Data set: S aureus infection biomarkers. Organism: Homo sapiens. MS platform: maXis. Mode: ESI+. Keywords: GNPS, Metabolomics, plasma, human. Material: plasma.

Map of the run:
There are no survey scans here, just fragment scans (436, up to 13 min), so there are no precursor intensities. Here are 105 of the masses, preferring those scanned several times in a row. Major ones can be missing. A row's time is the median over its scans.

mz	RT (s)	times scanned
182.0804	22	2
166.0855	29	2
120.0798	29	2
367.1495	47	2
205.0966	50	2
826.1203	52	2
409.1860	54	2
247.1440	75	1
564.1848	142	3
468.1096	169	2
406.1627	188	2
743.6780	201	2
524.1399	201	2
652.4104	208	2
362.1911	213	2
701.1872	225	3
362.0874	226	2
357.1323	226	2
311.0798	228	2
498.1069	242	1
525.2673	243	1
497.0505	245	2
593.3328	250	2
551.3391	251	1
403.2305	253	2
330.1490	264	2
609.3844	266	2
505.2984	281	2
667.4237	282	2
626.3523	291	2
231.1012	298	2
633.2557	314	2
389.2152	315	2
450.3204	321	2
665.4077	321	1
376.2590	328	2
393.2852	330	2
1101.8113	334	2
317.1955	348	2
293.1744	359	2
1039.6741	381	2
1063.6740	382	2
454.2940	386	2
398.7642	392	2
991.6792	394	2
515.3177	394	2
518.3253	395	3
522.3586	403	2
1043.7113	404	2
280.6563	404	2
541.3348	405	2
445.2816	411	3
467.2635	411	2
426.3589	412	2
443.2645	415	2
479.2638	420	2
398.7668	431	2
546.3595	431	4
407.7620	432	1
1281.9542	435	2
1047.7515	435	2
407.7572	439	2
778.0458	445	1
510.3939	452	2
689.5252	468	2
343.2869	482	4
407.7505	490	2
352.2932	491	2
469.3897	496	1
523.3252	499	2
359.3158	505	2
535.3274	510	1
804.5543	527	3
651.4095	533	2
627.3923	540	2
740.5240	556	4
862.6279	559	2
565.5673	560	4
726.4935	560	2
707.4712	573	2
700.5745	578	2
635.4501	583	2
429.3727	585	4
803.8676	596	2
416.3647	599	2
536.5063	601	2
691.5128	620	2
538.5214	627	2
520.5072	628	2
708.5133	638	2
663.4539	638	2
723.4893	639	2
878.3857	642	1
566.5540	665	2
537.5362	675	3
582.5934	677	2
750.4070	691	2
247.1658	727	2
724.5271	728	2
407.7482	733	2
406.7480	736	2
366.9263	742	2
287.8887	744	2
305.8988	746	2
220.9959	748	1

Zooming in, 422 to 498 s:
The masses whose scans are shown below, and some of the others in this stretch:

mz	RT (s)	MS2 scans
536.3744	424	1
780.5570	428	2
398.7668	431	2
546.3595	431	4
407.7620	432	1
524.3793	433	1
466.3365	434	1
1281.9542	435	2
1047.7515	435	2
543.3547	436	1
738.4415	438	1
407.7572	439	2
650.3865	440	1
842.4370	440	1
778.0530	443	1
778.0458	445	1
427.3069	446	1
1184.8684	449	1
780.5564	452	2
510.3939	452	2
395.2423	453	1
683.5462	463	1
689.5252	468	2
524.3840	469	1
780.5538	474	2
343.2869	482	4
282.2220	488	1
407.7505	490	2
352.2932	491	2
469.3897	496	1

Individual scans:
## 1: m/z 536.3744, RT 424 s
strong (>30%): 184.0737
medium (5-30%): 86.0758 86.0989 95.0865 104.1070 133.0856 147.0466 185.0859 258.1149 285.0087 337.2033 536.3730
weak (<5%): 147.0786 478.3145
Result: C27H55NO7P+; most likely C27H54NO7P as [M+H]+. No structure assigned.
Peak assignments:
95.0865 C7H11+
104.1070 C5H14NO+
147.0786 C10H11O+
536.3730 C27H55NO7P+ (precursor)

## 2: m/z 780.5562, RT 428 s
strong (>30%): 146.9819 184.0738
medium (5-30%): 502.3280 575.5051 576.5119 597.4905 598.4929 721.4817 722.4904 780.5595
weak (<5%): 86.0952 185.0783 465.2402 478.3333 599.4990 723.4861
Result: Probably PC 36:5, C44H78NO8P, as [M+H]+.
Peak assignments:
146.9819 C4H4O4P+
502.3280 C26H49NO6P+
575.5051 C37H67O4+
597.4905 C39H65O4+
721.4817 C41H70O8P+
780.5595 C44H79NO8P+ (precursor)

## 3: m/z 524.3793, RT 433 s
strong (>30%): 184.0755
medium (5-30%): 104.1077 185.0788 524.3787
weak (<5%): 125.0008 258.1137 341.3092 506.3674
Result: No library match. Candidate ion formulas, none certain: C26H54NO9+ 0.86. Top candidate: [M+H]+ of C26H53NO9. If C26H54NO9+: fragments: 184.0755 C12H10NO+, 104.1077 C5H14NO+.

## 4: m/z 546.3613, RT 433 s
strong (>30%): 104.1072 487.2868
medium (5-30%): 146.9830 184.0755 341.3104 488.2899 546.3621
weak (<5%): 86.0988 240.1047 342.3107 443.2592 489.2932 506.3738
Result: Ion formula probably C28H53NO7P+. This scan alone may not settle the call.

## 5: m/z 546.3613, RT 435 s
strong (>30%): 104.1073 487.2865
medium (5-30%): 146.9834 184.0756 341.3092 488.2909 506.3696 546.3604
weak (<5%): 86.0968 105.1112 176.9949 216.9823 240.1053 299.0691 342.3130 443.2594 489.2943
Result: Ion formula probably C28H53NO7P+. This scan alone may not settle the call.

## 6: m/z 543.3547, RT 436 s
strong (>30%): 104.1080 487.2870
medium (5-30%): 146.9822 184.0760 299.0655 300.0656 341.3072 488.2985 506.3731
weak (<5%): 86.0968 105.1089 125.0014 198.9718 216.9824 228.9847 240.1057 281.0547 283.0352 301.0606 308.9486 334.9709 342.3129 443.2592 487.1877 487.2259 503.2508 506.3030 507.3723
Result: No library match. No formula scored well. Neutral losses: C4H8 to 487.2870. By mass alone: 104.1080 C5H14NO+. Often a marker: 104.1080 (choline); isomers are possible.

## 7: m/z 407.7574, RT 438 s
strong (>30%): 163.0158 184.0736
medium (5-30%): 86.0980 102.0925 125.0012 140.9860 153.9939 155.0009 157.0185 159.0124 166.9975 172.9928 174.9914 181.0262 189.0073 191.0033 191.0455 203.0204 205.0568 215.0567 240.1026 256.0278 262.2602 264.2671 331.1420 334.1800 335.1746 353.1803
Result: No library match. No formula scored well. By mass alone: 102.0925 C5H12NO+, 86.0980 C5H12N+.

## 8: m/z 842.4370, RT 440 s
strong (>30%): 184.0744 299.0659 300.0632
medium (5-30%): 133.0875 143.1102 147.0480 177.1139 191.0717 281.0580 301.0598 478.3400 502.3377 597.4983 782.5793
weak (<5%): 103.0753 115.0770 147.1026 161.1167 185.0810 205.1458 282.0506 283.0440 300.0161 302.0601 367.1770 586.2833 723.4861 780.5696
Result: Reads as siloxane background ion.

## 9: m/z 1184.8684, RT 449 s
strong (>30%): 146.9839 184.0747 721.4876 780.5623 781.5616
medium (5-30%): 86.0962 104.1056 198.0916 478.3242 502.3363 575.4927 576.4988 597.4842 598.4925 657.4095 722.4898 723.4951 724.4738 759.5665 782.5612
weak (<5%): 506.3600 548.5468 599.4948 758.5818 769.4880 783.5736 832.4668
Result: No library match. No formula scored well. By mass alone: 104.1056 C5H14NO+, 86.0962 C5H12N+.

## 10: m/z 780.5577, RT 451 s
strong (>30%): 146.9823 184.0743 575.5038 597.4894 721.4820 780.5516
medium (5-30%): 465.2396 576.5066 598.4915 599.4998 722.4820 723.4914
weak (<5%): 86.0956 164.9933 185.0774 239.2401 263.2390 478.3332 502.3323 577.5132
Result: Tentatively the lipid PC 36:5 (C44H78NO8P, [M+H]+).
Peak assignments:
146.9823 C4H4O4P+
164.9933 C4H6O5P+
465.2396 C25H38O6P+
575.5038 C37H67O4+
721.4820 C41H70O8P+
723.4914 C41H72O8P+
780.5516 C44H79NO8P+ (precursor)

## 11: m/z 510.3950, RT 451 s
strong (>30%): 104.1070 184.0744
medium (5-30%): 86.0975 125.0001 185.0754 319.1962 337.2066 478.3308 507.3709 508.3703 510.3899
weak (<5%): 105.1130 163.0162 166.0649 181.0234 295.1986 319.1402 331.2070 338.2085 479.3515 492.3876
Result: The ion is C26H57NO6P+.

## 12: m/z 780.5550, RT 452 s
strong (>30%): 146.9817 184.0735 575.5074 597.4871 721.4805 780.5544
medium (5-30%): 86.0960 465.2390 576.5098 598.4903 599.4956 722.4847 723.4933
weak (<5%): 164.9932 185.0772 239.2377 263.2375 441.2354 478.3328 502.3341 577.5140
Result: Ion formula probably C44H79NO8P+.
Peak assignments:
86.0960 C5H12N+
465.2390 C25H38O6P+
575.5074 C37H67O4+
721.4805 C41H70O8P+
723.4933 C41H72O8P+
780.5544 C44H79NO8P+ (precursor)

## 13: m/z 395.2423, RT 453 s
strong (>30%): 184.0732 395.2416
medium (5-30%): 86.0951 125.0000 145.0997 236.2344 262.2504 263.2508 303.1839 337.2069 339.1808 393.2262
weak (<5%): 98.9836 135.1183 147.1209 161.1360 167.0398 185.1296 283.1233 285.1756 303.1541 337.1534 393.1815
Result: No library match. No formula scored well. Neutral losses: C4H8 to 339.1808. By mass alone: 135.1183 C10H15+, 86.0951 C5H12N+.

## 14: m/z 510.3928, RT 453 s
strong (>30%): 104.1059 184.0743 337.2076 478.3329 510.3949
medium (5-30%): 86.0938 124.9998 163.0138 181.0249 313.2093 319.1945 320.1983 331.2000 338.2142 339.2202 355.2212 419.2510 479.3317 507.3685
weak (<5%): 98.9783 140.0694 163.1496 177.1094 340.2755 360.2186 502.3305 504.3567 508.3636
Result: The ion is C26H57NO6P+.

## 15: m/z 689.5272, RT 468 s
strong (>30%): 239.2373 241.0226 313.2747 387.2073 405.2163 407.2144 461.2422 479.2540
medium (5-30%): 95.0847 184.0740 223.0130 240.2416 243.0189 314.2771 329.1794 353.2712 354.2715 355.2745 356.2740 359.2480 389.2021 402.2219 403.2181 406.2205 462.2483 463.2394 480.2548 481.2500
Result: Ion formula probably C37H74N2O7P+. This scan alone may not settle the call.
Peak assignments:
95.0847 C7H11+
239.2373 C16H31O+
354.2715 C17H41NO4P+
405.2163 C18H34N2O6P+
407.2144 C19H36O7P+

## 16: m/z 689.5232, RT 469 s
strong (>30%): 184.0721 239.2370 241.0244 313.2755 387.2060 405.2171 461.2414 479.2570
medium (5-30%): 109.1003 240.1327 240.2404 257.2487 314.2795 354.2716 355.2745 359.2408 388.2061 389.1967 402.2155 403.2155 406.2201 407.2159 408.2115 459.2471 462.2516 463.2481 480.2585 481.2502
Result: Ion formula probably C37H74N2O7P+. This scan alone may not settle the call.
Peak assignments:
109.1003 C8H13+
184.0721 C5H15NO4P+
239.2370 C16H31O+
240.1327 C9H23NO4P+
257.2487 C16H33O2+
354.2716 C17H41NO4P+
405.2171 C18H34N2O6P+
407.2159 C19H36O7P+
408.2115 C18H35NO7P+

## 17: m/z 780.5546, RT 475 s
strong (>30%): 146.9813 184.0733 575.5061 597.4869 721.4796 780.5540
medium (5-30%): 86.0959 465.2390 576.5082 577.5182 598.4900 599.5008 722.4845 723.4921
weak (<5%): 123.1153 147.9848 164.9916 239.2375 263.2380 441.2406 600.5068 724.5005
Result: Ion formula probably C44H79NO8P+.
Peak assignments:
86.0959 C5H12N+
465.2390 C25H38O6P+
575.5061 C37H67O4+
577.5182 C37H69O4+
599.5008 C39H67O4+
721.4796 C41H70O8P+
723.4921 C41H72O8P+
780.5540 C44H79NO8P+ (precursor)

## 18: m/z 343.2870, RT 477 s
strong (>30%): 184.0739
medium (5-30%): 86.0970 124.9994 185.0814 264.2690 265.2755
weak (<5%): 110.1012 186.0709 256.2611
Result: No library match. Candidate ion formulas, none certain: C20H39O4+ 0.15. By mass alone: 86.0970 C5H12N+.

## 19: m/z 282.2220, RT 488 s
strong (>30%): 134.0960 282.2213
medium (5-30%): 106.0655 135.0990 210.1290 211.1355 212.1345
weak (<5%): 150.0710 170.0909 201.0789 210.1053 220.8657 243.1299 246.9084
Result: [M+H]+ of C20H27N; best candidate, uncertain: N-phenyl-4-(2,4,4-trimethylpentan-2-yl)aniline, CC(C)(C)CC(C)(C)c1ccc(Nc2ccccc2)cc1. Class: Benzene and substituted derivatives.
Peak assignments:
106.0655 C7H8N+
134.0960 C9H12N+
210.1290 C15H16N+
282.2213 C20H28N+ (precursor)
Ranked candidates for C20H27N [M+H]+:
N-phenyl-4-(2,4,4-trimethylpentan-2-yl)aniline, CC(C)(C)CC(C)(C)c1ccc(Nc2ccccc2)cc1 0.57
DBDPA, CC(C)(C)c1ccc(Nc2ccc(C(C)(C)C)cc2)cc1 0.10
4-(2-methylheptan-2-yl)-N-phenylaniline, CCCCCC(C)(C)c1ccc(Nc2ccccc2)cc1 0.06
none of these 0.27

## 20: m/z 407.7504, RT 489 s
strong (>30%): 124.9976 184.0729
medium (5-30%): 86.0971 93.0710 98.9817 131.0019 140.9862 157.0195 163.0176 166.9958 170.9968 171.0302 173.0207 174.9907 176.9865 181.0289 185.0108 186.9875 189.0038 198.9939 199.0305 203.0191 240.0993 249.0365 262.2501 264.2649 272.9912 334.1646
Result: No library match. No formula scored well. By mass alone: 93.0710 C7H9+, 86.0971 C5H12N+.

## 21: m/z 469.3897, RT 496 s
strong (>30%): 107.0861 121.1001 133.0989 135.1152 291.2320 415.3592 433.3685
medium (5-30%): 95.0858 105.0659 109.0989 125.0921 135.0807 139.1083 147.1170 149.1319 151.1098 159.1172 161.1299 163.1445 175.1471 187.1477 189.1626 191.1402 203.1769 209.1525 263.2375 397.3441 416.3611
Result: Ion formula probably C28H53O5+. This scan alone may not settle the call.
Peak assignments:
95.0858 C7H11+
107.0861 C8H11+
109.0989 C8H13+
121.1001 C9H13+
133.0989 C10H13+
135.0807 C9H11O+
135.1152 C10H15+
147.1170 C11H15+
149.1319 C11H17+
151.1098 C10H15O+
159.1172 C12H15+
175.1471 C13H19+
187.1477 C14H19+
189.1626 C14H21+
191.1402 C13H19O+
203.1769 C15H23+
209.1525 C13H21O2+
263.2375 C18H31O+
397.3441 C28H45O+
415.3592 C28H47O2+
433.3685 C28H49O3+

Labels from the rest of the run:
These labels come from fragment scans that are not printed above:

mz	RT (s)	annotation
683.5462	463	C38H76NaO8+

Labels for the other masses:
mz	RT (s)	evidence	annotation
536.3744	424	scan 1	probably C27H54NO7P [M+H]+
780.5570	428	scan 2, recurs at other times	likely PC 36:5, C44H78NO8P [M+H]+ (perhaps background, or a peak's tail)
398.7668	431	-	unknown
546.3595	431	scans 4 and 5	tentatively C28H53NO7P+
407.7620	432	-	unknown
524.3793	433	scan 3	unknown
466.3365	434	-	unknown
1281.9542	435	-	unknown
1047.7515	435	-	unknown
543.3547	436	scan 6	unknown
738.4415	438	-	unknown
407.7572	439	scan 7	unknown
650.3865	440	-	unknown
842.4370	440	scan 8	probably a siloxane background ion
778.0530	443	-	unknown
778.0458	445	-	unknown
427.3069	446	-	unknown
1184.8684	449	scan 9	unknown
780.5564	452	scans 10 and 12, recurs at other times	tentatively PC 36:5, C44H78NO8P [M+H]+ (perhaps background, or a peak's tail)
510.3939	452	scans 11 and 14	probably C26H57NO6P+
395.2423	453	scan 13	unknown
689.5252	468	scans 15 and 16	tentatively C37H74N2O7P+
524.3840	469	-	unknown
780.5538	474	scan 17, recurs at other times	tentatively C44H79NO8P+ (perhaps background, or a peak's tail)
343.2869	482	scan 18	unknown
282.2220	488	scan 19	tentatively N-phenyl-4-(2,4,4-trimethylpentan-2-yl)aniline, C20H27N [M+H]+, usually a lab contaminant
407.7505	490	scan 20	unknown
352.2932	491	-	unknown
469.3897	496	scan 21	tentatively C28H53O5+